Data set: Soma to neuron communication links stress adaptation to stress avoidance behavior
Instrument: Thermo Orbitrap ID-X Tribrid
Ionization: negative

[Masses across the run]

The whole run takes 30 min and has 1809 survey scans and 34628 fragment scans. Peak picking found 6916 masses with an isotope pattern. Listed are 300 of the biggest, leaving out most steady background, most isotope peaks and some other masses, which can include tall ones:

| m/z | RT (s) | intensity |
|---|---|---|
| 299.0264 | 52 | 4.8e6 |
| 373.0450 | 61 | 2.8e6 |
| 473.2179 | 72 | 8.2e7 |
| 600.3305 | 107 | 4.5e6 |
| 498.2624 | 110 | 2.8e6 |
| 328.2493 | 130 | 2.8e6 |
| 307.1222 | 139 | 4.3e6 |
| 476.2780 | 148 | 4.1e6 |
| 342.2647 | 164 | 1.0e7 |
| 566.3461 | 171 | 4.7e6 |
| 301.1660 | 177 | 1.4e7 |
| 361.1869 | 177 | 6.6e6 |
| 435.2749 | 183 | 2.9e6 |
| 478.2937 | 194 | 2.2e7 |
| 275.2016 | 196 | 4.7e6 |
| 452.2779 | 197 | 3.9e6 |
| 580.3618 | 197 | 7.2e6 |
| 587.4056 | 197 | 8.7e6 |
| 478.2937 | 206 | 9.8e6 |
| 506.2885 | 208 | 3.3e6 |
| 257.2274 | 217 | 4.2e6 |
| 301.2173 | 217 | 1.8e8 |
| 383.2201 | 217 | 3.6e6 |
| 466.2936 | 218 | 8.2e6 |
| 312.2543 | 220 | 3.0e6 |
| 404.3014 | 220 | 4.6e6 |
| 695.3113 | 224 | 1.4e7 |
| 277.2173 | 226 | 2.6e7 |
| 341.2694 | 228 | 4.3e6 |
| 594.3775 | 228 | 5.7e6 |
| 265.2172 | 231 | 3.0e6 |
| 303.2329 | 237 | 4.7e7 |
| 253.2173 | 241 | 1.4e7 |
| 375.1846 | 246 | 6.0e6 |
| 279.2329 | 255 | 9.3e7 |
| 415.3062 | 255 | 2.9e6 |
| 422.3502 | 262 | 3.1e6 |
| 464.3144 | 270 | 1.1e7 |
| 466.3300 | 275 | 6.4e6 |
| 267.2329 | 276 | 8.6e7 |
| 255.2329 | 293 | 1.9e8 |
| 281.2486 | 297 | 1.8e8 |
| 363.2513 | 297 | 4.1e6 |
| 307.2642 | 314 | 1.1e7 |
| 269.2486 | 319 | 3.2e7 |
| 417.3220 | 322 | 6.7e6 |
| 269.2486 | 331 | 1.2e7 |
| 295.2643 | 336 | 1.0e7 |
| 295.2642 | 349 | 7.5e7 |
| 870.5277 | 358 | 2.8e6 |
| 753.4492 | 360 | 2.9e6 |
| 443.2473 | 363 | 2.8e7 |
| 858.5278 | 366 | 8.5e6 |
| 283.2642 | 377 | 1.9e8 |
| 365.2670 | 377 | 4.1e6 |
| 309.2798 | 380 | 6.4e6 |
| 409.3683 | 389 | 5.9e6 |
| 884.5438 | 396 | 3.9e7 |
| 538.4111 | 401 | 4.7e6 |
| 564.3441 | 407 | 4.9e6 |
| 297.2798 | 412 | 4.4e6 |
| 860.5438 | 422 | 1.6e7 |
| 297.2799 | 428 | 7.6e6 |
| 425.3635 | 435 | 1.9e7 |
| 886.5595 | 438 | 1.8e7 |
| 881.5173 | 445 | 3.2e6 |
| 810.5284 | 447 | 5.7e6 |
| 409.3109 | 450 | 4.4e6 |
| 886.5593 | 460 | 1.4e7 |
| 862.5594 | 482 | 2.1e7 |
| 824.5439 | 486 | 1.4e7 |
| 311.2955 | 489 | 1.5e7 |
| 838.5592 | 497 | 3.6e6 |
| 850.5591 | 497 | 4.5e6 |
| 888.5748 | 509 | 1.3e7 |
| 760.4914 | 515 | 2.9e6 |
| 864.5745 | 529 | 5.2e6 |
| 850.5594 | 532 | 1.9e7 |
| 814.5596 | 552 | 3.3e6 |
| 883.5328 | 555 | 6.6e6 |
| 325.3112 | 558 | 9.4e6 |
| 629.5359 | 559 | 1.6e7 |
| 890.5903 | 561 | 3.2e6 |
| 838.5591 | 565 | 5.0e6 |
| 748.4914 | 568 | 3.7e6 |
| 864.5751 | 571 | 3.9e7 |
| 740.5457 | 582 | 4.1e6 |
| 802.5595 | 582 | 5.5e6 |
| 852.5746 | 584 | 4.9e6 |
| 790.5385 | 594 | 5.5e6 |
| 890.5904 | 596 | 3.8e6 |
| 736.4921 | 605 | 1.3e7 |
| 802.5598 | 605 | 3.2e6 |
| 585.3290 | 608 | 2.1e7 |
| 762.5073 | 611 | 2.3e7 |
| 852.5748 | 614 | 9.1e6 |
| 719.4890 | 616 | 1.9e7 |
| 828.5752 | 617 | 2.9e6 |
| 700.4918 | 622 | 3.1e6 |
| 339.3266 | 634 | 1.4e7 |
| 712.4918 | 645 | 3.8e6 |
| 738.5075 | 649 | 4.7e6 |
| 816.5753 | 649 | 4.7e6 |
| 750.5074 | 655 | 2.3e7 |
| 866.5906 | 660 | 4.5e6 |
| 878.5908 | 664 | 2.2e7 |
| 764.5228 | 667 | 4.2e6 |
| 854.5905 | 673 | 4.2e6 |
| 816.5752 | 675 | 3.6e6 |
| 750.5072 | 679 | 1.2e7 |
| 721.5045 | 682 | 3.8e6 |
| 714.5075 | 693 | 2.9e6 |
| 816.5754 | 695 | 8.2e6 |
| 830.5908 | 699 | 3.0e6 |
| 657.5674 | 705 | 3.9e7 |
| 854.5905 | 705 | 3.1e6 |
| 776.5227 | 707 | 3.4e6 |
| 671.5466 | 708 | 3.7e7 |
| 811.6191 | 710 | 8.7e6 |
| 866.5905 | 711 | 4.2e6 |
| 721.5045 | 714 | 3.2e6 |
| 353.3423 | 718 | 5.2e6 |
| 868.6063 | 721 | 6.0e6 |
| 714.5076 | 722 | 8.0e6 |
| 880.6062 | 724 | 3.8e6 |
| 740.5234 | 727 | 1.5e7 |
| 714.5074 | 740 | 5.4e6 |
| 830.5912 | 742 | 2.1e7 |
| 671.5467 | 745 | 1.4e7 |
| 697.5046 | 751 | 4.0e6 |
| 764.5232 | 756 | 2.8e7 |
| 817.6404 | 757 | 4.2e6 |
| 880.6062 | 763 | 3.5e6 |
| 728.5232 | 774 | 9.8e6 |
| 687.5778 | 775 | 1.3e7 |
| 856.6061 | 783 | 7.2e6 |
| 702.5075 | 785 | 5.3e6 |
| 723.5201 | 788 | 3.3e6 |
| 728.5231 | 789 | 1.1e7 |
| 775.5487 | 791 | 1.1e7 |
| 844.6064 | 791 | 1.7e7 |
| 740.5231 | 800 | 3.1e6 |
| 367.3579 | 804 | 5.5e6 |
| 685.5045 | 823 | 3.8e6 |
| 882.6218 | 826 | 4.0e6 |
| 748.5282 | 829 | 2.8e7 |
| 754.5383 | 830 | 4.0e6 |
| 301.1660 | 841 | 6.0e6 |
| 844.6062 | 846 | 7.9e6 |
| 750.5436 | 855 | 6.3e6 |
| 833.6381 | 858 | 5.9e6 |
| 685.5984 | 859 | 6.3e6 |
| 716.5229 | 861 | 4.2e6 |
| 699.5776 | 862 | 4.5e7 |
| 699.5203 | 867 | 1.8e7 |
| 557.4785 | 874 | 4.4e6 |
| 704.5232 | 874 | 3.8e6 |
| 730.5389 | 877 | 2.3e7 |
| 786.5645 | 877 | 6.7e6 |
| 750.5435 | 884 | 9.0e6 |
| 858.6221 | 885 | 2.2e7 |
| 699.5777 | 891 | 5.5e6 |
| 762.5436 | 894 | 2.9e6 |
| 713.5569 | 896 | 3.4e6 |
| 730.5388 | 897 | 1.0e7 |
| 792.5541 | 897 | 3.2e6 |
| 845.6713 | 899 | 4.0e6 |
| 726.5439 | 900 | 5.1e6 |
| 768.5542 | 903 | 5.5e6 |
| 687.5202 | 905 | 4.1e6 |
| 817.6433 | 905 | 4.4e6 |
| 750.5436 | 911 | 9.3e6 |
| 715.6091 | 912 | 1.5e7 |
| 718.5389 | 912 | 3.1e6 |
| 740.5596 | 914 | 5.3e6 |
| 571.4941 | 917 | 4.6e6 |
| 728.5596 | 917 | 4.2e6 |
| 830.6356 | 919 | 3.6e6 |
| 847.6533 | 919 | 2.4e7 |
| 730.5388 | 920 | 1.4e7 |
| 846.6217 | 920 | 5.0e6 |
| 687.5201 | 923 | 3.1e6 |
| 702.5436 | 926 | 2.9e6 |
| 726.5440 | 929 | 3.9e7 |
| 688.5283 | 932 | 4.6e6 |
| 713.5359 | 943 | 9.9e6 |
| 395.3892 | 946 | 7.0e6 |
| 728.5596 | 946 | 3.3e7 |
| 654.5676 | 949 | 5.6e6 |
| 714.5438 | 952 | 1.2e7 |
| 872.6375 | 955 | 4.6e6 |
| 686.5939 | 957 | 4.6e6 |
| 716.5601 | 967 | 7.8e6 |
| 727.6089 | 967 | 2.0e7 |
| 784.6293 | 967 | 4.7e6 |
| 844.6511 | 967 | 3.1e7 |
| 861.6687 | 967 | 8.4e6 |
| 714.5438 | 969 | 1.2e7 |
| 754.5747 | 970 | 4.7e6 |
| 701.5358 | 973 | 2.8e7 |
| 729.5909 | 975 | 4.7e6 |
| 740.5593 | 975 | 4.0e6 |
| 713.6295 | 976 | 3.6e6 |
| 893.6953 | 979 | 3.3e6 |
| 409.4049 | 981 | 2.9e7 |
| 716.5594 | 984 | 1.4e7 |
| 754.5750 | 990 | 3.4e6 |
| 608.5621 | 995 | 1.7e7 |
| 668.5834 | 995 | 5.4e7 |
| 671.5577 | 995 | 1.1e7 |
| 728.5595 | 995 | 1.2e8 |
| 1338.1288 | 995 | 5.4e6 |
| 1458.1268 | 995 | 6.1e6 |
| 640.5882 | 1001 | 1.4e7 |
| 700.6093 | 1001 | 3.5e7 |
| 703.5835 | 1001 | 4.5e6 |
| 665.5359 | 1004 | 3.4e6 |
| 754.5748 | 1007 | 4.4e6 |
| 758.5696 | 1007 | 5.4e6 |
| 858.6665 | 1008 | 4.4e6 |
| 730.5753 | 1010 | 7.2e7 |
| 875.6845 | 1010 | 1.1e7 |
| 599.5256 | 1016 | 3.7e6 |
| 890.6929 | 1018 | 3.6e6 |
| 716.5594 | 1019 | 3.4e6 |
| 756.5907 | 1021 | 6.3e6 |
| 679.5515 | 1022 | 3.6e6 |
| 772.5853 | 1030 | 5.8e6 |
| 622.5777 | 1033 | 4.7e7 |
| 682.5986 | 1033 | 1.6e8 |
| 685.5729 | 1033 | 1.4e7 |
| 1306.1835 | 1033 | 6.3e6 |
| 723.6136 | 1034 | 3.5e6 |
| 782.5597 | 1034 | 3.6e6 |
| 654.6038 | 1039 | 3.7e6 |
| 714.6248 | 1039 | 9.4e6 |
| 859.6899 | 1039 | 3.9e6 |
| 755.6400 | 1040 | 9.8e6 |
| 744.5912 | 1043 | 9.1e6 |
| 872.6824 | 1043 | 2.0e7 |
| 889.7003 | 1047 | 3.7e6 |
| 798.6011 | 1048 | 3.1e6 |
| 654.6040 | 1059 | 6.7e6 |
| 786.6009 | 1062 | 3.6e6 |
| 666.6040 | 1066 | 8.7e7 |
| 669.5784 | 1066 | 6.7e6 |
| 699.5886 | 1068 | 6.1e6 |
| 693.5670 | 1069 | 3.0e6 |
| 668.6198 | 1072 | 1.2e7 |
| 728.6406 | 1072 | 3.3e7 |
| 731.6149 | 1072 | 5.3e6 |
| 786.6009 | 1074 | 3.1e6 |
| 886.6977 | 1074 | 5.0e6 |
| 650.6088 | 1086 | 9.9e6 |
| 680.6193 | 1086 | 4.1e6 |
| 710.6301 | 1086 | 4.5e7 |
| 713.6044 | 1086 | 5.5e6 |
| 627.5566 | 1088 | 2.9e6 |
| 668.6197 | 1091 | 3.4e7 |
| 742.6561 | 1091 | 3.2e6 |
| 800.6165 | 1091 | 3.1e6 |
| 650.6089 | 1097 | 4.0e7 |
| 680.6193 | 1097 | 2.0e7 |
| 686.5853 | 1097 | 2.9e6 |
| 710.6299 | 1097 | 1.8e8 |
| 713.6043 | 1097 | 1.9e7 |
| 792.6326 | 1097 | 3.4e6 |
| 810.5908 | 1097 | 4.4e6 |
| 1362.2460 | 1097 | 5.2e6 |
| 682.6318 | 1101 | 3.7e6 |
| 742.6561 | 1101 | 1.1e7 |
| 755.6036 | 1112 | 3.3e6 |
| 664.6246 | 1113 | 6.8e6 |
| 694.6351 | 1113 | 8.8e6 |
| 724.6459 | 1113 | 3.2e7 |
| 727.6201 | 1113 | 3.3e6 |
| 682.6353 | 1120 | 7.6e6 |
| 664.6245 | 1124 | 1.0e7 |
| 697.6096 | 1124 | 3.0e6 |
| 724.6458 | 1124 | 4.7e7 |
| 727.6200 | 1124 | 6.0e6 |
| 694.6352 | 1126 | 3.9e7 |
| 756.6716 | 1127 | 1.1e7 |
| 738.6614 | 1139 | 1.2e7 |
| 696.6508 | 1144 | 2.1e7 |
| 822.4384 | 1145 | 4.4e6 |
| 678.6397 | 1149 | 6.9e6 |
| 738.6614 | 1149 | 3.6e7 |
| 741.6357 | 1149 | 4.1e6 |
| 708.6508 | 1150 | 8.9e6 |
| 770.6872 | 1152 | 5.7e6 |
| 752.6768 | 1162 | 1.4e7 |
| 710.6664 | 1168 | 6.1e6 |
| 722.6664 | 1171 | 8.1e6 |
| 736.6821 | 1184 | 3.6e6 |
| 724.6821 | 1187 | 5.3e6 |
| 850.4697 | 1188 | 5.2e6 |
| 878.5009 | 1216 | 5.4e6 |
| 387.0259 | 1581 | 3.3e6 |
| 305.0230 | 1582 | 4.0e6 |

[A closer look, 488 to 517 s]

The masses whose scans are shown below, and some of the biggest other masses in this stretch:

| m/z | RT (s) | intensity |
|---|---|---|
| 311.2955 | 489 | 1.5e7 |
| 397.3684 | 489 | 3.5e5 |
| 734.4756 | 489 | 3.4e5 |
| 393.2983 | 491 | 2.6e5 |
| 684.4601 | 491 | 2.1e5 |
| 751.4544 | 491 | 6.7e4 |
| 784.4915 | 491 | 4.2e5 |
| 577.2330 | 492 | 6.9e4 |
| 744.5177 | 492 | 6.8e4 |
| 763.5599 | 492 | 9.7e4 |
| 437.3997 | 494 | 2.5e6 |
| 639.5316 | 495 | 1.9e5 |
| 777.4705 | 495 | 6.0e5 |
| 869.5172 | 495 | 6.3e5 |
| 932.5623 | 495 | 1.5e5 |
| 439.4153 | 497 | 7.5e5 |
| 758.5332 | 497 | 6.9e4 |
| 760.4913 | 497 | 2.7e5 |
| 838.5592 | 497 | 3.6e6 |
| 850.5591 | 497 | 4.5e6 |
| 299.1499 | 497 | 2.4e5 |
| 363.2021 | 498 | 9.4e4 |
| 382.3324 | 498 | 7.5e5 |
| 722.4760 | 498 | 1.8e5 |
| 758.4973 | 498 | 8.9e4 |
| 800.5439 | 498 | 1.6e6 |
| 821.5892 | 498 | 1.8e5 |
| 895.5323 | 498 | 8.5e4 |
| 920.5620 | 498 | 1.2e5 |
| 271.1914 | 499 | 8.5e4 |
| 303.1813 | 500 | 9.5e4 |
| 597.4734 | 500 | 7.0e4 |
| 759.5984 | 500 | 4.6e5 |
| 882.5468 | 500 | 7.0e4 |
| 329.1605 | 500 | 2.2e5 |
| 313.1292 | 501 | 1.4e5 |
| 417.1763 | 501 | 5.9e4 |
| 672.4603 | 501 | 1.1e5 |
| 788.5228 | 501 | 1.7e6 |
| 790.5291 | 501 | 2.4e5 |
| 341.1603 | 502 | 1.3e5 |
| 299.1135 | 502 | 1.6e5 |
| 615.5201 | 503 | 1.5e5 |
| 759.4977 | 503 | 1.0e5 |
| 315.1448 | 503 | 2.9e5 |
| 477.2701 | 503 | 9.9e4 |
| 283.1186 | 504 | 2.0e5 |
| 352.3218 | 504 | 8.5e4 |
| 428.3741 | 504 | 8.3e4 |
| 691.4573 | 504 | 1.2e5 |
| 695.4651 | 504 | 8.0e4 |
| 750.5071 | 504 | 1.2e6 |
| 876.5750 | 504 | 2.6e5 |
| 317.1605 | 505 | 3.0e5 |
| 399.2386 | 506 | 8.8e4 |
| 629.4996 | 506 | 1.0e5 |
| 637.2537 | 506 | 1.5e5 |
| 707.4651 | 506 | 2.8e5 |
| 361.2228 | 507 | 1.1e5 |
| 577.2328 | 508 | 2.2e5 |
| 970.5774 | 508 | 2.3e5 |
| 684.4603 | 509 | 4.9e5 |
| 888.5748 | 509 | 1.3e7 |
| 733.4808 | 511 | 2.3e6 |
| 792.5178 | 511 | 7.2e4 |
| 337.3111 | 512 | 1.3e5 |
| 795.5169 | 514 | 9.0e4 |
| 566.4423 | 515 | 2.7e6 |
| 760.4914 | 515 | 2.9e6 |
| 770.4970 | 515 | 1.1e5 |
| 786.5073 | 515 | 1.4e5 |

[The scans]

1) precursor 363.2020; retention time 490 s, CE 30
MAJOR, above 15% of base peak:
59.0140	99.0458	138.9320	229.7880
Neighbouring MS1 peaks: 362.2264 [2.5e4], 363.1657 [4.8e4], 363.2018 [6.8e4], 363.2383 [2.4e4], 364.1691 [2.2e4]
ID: Composition C17H31O8-; not identified further.

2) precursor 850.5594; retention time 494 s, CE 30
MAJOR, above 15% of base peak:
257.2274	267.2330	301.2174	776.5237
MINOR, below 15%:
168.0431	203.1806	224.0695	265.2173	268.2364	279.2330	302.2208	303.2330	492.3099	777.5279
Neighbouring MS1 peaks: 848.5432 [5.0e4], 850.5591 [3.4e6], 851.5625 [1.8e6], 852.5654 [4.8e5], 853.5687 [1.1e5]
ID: Fragments are those of a phosphatidylcholine. Mass fits PC 17:1_20:5, C45H78NO8P, as [M+CH3COO]-. Double-bond positions are not determined.

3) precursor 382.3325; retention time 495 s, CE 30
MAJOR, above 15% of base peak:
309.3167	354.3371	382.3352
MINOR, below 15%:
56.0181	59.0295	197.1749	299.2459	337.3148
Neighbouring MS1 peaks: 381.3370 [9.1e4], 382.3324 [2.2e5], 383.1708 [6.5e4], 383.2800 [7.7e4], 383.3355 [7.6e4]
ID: Likely formula C23H45NO3 ([M-H]-, ion C23H44NO3-).

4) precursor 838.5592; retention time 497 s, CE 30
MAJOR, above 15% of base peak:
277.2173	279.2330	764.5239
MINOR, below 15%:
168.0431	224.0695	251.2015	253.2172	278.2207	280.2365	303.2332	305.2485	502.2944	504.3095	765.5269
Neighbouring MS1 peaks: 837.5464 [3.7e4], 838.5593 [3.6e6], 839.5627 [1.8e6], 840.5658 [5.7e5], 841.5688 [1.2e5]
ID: phosphatidylcholine; PC 18:2_18:3; C44H78NO8P; [M+CH3COO]-.

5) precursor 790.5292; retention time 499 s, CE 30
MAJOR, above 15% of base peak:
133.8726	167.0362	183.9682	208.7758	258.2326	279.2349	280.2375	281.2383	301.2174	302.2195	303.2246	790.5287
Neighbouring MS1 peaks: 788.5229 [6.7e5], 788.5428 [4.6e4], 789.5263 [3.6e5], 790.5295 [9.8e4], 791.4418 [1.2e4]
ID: Tentative composition C45H75NO8P-. The selected precursor is its M+2 isotope peak.

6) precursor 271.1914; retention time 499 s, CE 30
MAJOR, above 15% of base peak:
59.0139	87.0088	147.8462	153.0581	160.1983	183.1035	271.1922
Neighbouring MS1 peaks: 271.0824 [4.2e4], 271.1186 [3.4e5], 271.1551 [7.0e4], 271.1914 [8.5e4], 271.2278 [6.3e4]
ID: Tentative composition C15H27O4-. The spectrum may be mixed.

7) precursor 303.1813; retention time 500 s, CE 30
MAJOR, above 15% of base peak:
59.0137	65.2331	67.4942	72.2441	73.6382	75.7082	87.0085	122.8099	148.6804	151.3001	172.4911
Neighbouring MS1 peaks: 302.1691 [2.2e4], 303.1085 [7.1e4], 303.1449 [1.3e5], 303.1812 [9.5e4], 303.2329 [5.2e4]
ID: Tentative composition C15H27O6-. The spectrum may be mixed.

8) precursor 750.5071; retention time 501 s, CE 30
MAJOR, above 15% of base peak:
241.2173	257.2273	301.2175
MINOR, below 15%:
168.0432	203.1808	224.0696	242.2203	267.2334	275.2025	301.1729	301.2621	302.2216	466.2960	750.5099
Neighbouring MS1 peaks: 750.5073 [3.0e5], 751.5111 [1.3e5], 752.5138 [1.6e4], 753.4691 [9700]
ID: Likely formula C42H74NO8P ([M-H]-, ion C42H73NO8P-). Class: Glycerophospholipids.
Possible structures for C42H74NO8P [M-H]- (probability):
- 0.24 PE-NMe2(15:0/20:5(5Z,8Z,11Z,14Z,17Z)), CCC=CCC=CCC=CCC=CCC=CCCCC(=O)OC(COC(=O)CCCCCCCCCCCCCC)COP(=O)(O)OCCN(C)C
- 0.23 PE-NMe2(20:5(5Z,8Z,11Z,14Z,17Z)/15:0), CCC=CCC=CCC=CCC=CCC=CCCCC(=O)OCC(COP(=O)(O)OCCN(C)C)OC(=O)CCCCCCCCCCCCCC
- 0.53 not listed

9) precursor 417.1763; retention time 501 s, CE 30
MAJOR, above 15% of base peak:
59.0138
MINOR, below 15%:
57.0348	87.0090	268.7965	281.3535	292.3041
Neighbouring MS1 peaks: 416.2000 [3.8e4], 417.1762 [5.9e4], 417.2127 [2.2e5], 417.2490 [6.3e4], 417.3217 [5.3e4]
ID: Composition C19H29O10-; not identified further.

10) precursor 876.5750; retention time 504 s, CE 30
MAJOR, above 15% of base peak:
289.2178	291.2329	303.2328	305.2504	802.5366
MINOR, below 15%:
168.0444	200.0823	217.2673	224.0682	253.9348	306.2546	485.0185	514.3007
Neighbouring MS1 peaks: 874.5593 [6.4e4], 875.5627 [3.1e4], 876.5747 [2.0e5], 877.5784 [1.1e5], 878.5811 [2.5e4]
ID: The fragments point to phosphatidylcholine: PC 19:3_20:4, C47H80NO8P, [M+CH3COO]-.

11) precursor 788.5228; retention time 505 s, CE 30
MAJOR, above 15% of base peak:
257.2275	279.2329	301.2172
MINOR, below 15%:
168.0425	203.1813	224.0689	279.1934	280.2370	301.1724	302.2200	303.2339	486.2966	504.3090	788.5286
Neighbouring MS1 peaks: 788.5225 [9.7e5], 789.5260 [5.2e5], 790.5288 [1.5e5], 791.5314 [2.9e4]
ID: Likely formula C45H76NO8P ([M-H]-, ion C45H75NO8P-). Class: Glycerophospholipids.
Possible structures for C45H76NO8P [M-H]- (probability):
- 0.43 CCC=CCC=CCC=CCC=CCC=CCCCC(=O)OC(COC(=O)CCCCCCCC=CCC=CCCCCC)COP(=O)(O)OCCN(C)C
- 0.27 CCC=CCC=CCC=CCC=CCC=CCCCC(=O)OCC(COP(=O)(O)OCCN(C)C)OC(=O)CCCCCCCC=CCC=CCCCCC
- 0.30 not listed

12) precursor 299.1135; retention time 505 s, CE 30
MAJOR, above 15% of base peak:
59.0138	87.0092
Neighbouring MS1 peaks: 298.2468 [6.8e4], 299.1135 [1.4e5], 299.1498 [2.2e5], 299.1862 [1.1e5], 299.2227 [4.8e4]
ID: Tentative composition C14H19O7-. A better scan would help confirm this. The spectrum may be mixed.

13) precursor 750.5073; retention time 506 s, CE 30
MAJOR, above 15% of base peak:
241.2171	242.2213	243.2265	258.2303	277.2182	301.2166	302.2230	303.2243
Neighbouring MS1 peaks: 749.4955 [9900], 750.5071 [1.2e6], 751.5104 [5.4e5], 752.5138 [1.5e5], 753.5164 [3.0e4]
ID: Likely formula C42H74NO8P ([M-H]-, ion C42H73NO8P-). Class: Glycerophospholipids.
Possible structures for C42H74NO8P [M-H]- (probability):
- 0.15 PE-NMe2(15:0/20:5(5Z,8Z,11Z,14Z,17Z)), CCC=CCC=CCC=CCC=CCC=CCCCC(=O)OC(COC(=O)CCCCCCCCCCCCCC)COP(=O)(O)OCCN(C)C
- 0.13 PE-NMe2(20:5(5Z,8Z,11Z,14Z,17Z)/15:0), CCC=CCC=CCC=CCC=CCC=CCCCC(=O)OCC(COP(=O)(O)OCCN(C)C)OC(=O)CCCCCCCCCCCCCC
- 0.72 not listed

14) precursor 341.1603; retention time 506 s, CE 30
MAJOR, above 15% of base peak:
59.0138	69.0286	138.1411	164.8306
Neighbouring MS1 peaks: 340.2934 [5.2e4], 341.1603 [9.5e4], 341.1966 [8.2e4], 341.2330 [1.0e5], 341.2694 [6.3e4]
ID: Composition C17H25O7-; not identified further. A better scan would help confirm this. The spectrum may be mixed.

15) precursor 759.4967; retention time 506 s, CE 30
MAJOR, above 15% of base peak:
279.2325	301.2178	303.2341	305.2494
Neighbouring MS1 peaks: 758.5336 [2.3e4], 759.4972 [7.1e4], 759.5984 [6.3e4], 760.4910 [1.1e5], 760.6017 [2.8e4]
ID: Likely formula C44H73O8P ([M-H]-, ion C44H72O8P-). Class: Glycerophospholipids. The spectrum may be mixed.

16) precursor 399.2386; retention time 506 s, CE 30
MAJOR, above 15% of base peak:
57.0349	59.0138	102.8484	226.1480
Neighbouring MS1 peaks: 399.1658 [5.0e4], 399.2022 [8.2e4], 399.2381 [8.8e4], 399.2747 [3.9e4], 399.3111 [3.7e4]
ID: Tentative composition C21H35O7-. The spectrum may be mixed.

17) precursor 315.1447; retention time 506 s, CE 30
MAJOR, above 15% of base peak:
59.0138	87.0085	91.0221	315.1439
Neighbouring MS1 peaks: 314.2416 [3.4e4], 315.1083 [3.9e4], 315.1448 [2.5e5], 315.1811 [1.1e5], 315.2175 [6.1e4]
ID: Tentative composition C15H23O7-. A better scan would help confirm this. The spectrum may be mixed.

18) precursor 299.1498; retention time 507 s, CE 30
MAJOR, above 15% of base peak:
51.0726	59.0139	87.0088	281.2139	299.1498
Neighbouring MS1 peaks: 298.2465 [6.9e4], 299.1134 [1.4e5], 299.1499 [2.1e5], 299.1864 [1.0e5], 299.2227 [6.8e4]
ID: Tentative composition C15H23O6-. A better scan would help confirm this. The spectrum may be mixed.

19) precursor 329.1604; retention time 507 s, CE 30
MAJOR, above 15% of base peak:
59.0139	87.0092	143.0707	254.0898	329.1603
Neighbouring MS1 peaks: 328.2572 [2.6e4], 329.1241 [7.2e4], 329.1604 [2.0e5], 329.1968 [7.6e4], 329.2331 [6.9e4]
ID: Tentative composition C16H25O7-. A better scan would help confirm this. The spectrum may be mixed.

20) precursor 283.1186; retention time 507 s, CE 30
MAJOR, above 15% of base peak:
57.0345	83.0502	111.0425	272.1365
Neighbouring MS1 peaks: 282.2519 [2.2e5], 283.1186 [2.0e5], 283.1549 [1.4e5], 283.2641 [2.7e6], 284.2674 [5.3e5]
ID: Tentative composition C14H19O6-. The spectrum may be mixed.

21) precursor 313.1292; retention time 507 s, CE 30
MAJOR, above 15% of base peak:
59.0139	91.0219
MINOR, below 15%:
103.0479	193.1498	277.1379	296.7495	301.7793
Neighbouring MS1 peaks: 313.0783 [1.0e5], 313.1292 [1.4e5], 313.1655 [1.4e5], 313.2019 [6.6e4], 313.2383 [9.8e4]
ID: Tentative composition C15H21O7-. A better scan would help confirm this. Some main peaks are unassigned, so the spectrum may be mixed. The spectrum may be mixed.

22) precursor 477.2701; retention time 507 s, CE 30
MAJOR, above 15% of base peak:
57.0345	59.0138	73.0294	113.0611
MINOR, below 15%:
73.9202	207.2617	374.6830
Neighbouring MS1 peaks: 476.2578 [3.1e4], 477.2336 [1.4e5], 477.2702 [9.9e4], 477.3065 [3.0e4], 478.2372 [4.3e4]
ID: Tentative composition C23H41O10-. A better scan would help confirm this. The spectrum may be mixed.

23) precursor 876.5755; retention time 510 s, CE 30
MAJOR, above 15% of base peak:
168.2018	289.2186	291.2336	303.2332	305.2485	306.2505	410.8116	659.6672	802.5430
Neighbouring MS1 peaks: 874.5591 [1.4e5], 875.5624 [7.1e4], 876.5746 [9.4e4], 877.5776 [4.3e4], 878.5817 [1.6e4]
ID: Lipid: PC 39:7 (C47H80NO8P, [M+CH3COO]-). Sum composition; the individual chains are not resolved.

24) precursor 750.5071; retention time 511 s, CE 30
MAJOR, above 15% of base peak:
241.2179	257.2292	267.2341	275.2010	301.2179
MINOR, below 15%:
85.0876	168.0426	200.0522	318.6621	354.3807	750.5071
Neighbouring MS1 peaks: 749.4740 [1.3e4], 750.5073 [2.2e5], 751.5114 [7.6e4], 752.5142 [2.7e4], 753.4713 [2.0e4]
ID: Likely formula C42H74NO8P ([M-H]-, ion C42H73NO8P-). Class: Glycerophospholipids.
Possible structures for C42H74NO8P [M-H]- (probability):
- 0.24 PE-NMe2(15:0/20:5(5Z,8Z,11Z,14Z,17Z)), CCC=CCC=CCC=CCC=CCC=CCCCC(=O)OC(COC(=O)CCCCCCCCCCCCCC)COP(=O)(O)OCCN(C)C
- 0.23 PE-NMe2(20:5(5Z,8Z,11Z,14Z,17Z)/15:0), CCC=CCC=CCC=CCC=CCC=CCCCC(=O)OCC(COP(=O)(O)OCCN(C)C)OC(=O)CCCCCCCCCCCCCC
- 0.53 not listed

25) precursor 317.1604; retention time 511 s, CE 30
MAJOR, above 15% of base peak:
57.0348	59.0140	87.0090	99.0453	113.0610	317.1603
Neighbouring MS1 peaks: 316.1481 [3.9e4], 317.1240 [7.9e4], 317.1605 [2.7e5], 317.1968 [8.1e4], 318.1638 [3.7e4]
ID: Composition C15H25O7-; not identified further.

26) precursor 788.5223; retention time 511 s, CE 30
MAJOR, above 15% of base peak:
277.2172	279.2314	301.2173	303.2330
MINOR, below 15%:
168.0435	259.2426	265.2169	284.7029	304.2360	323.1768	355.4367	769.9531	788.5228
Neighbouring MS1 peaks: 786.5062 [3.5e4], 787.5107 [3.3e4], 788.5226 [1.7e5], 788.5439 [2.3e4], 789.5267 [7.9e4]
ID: Likely formula C45H76NO8P ([M-H]-, ion C45H75NO8P-). Class: Glycerophospholipids.
Possible structures for C45H76NO8P [M-H]- (probability):
- 0.27 CCC=CCC=CCC=CCC=CCC=CCCCC(=O)OC(COC(=O)CCCCCCCC=CCC=CCCCCC)COP(=O)(O)OCCN(C)C
- 0.21 CCC=CCC=CCC=CCC=CCC=CCCCC(=O)OCC(COP(=O)(O)OCCN(C)C)OC(=O)CCCCCCCC=CCC=CCCCCC
- 0.52 not listed

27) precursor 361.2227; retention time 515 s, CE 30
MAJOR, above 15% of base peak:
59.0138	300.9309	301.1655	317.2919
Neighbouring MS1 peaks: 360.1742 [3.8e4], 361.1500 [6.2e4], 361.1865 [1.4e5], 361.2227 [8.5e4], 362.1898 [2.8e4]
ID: Composition C18H33O7-; not identified further.

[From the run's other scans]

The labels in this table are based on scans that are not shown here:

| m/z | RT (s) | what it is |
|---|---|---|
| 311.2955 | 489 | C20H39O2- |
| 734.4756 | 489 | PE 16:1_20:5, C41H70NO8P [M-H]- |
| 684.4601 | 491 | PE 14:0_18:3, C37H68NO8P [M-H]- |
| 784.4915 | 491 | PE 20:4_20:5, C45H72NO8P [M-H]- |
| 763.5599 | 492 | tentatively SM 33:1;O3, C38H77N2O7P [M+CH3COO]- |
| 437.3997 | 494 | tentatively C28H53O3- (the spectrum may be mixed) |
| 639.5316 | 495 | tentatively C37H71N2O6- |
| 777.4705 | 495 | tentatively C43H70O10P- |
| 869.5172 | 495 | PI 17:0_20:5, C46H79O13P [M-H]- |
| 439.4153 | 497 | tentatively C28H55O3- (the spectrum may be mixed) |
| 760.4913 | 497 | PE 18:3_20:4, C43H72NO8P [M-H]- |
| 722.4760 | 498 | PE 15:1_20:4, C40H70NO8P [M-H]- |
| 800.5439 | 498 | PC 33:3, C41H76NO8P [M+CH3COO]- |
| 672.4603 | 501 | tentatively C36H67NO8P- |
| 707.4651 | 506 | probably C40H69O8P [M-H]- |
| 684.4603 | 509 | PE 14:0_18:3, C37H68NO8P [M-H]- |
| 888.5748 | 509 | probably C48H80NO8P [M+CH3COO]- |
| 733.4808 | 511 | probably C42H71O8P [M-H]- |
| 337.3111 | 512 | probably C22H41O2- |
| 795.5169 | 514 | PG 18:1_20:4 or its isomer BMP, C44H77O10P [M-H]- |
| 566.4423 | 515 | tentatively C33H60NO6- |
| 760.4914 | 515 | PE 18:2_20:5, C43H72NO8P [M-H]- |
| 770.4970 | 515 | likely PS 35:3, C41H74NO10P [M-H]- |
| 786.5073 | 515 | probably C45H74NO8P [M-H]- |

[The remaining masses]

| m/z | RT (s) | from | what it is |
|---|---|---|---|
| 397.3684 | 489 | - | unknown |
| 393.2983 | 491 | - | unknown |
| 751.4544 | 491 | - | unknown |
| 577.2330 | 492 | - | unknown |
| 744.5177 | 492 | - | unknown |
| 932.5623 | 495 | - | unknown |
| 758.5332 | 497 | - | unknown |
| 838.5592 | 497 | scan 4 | PC 18:2_18:3, C44H78NO8P [M+CH3COO]- |
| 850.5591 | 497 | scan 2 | PC 17:1_20:5, C45H78NO8P [M+CH3COO]- |
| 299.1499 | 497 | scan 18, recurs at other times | tentatively C15H23O6- (the spectrum may be mixed) (perhaps background, or a peak's tail) |
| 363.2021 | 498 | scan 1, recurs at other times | C17H31O8- (perhaps background, or a peak's tail) |
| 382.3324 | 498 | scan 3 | probably C23H45NO3 [M-H]- |
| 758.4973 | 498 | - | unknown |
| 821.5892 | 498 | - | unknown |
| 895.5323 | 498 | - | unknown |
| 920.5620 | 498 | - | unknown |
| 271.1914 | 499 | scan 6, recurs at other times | tentatively C15H27O4- (the spectrum may be mixed) (perhaps background, or a peak's tail) |
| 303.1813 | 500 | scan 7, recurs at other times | tentatively C15H27O6- (the spectrum may be mixed) (perhaps background, or a peak's tail) |
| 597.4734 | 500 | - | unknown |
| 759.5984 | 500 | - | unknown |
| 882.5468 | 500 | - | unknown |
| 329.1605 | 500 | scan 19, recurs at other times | tentatively C16H25O7- (the spectrum may be mixed) (perhaps background, or a peak's tail) |
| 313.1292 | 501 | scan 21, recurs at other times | tentatively C15H21O7- (the spectrum may be mixed) (perhaps background, or a peak's tail) |
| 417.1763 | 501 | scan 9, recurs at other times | C19H29O10- (perhaps background, or a peak's tail) |
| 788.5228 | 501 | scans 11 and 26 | probably C45H76NO8P [M-H]- |
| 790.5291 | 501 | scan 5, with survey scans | probably an isotope peak of 788.5228 |
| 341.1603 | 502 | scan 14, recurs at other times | probably C17H25O7- (the spectrum may be mixed) (perhaps background, or a peak's tail) |
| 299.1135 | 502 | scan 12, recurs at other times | tentatively C14H19O7- (the spectrum may be mixed) (perhaps background, or a peak's tail) |
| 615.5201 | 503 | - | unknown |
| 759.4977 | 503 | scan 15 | probably C44H73O8P [M-H]- (the spectrum may be mixed) |
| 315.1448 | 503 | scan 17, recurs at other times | tentatively C15H23O7- (the spectrum may be mixed) (perhaps background, or a peak's tail) |
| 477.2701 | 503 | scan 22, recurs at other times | tentatively C23H41O10- (the spectrum may be mixed) (perhaps background, or a peak's tail) |
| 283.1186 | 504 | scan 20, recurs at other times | tentatively C14H19O6- (the spectrum may be mixed) (perhaps background, or a peak's tail) |
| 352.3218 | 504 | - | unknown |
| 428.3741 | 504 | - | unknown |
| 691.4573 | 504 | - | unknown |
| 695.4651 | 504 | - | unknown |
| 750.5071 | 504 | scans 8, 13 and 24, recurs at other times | probably C42H74NO8P [M-H]- (perhaps background, or a peak's tail) |
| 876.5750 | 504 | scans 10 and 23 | PC 19:3_20:4, C47H80NO8P [M+CH3COO]- |
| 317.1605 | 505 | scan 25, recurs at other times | C15H25O7- (perhaps background, or a peak's tail) |
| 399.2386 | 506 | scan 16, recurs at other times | tentatively C21H35O7- (the spectrum may be mixed) (perhaps background, or a peak's tail) |
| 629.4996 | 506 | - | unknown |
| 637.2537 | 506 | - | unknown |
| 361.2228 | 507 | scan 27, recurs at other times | C18H33O7- (perhaps background, or a peak's tail) |
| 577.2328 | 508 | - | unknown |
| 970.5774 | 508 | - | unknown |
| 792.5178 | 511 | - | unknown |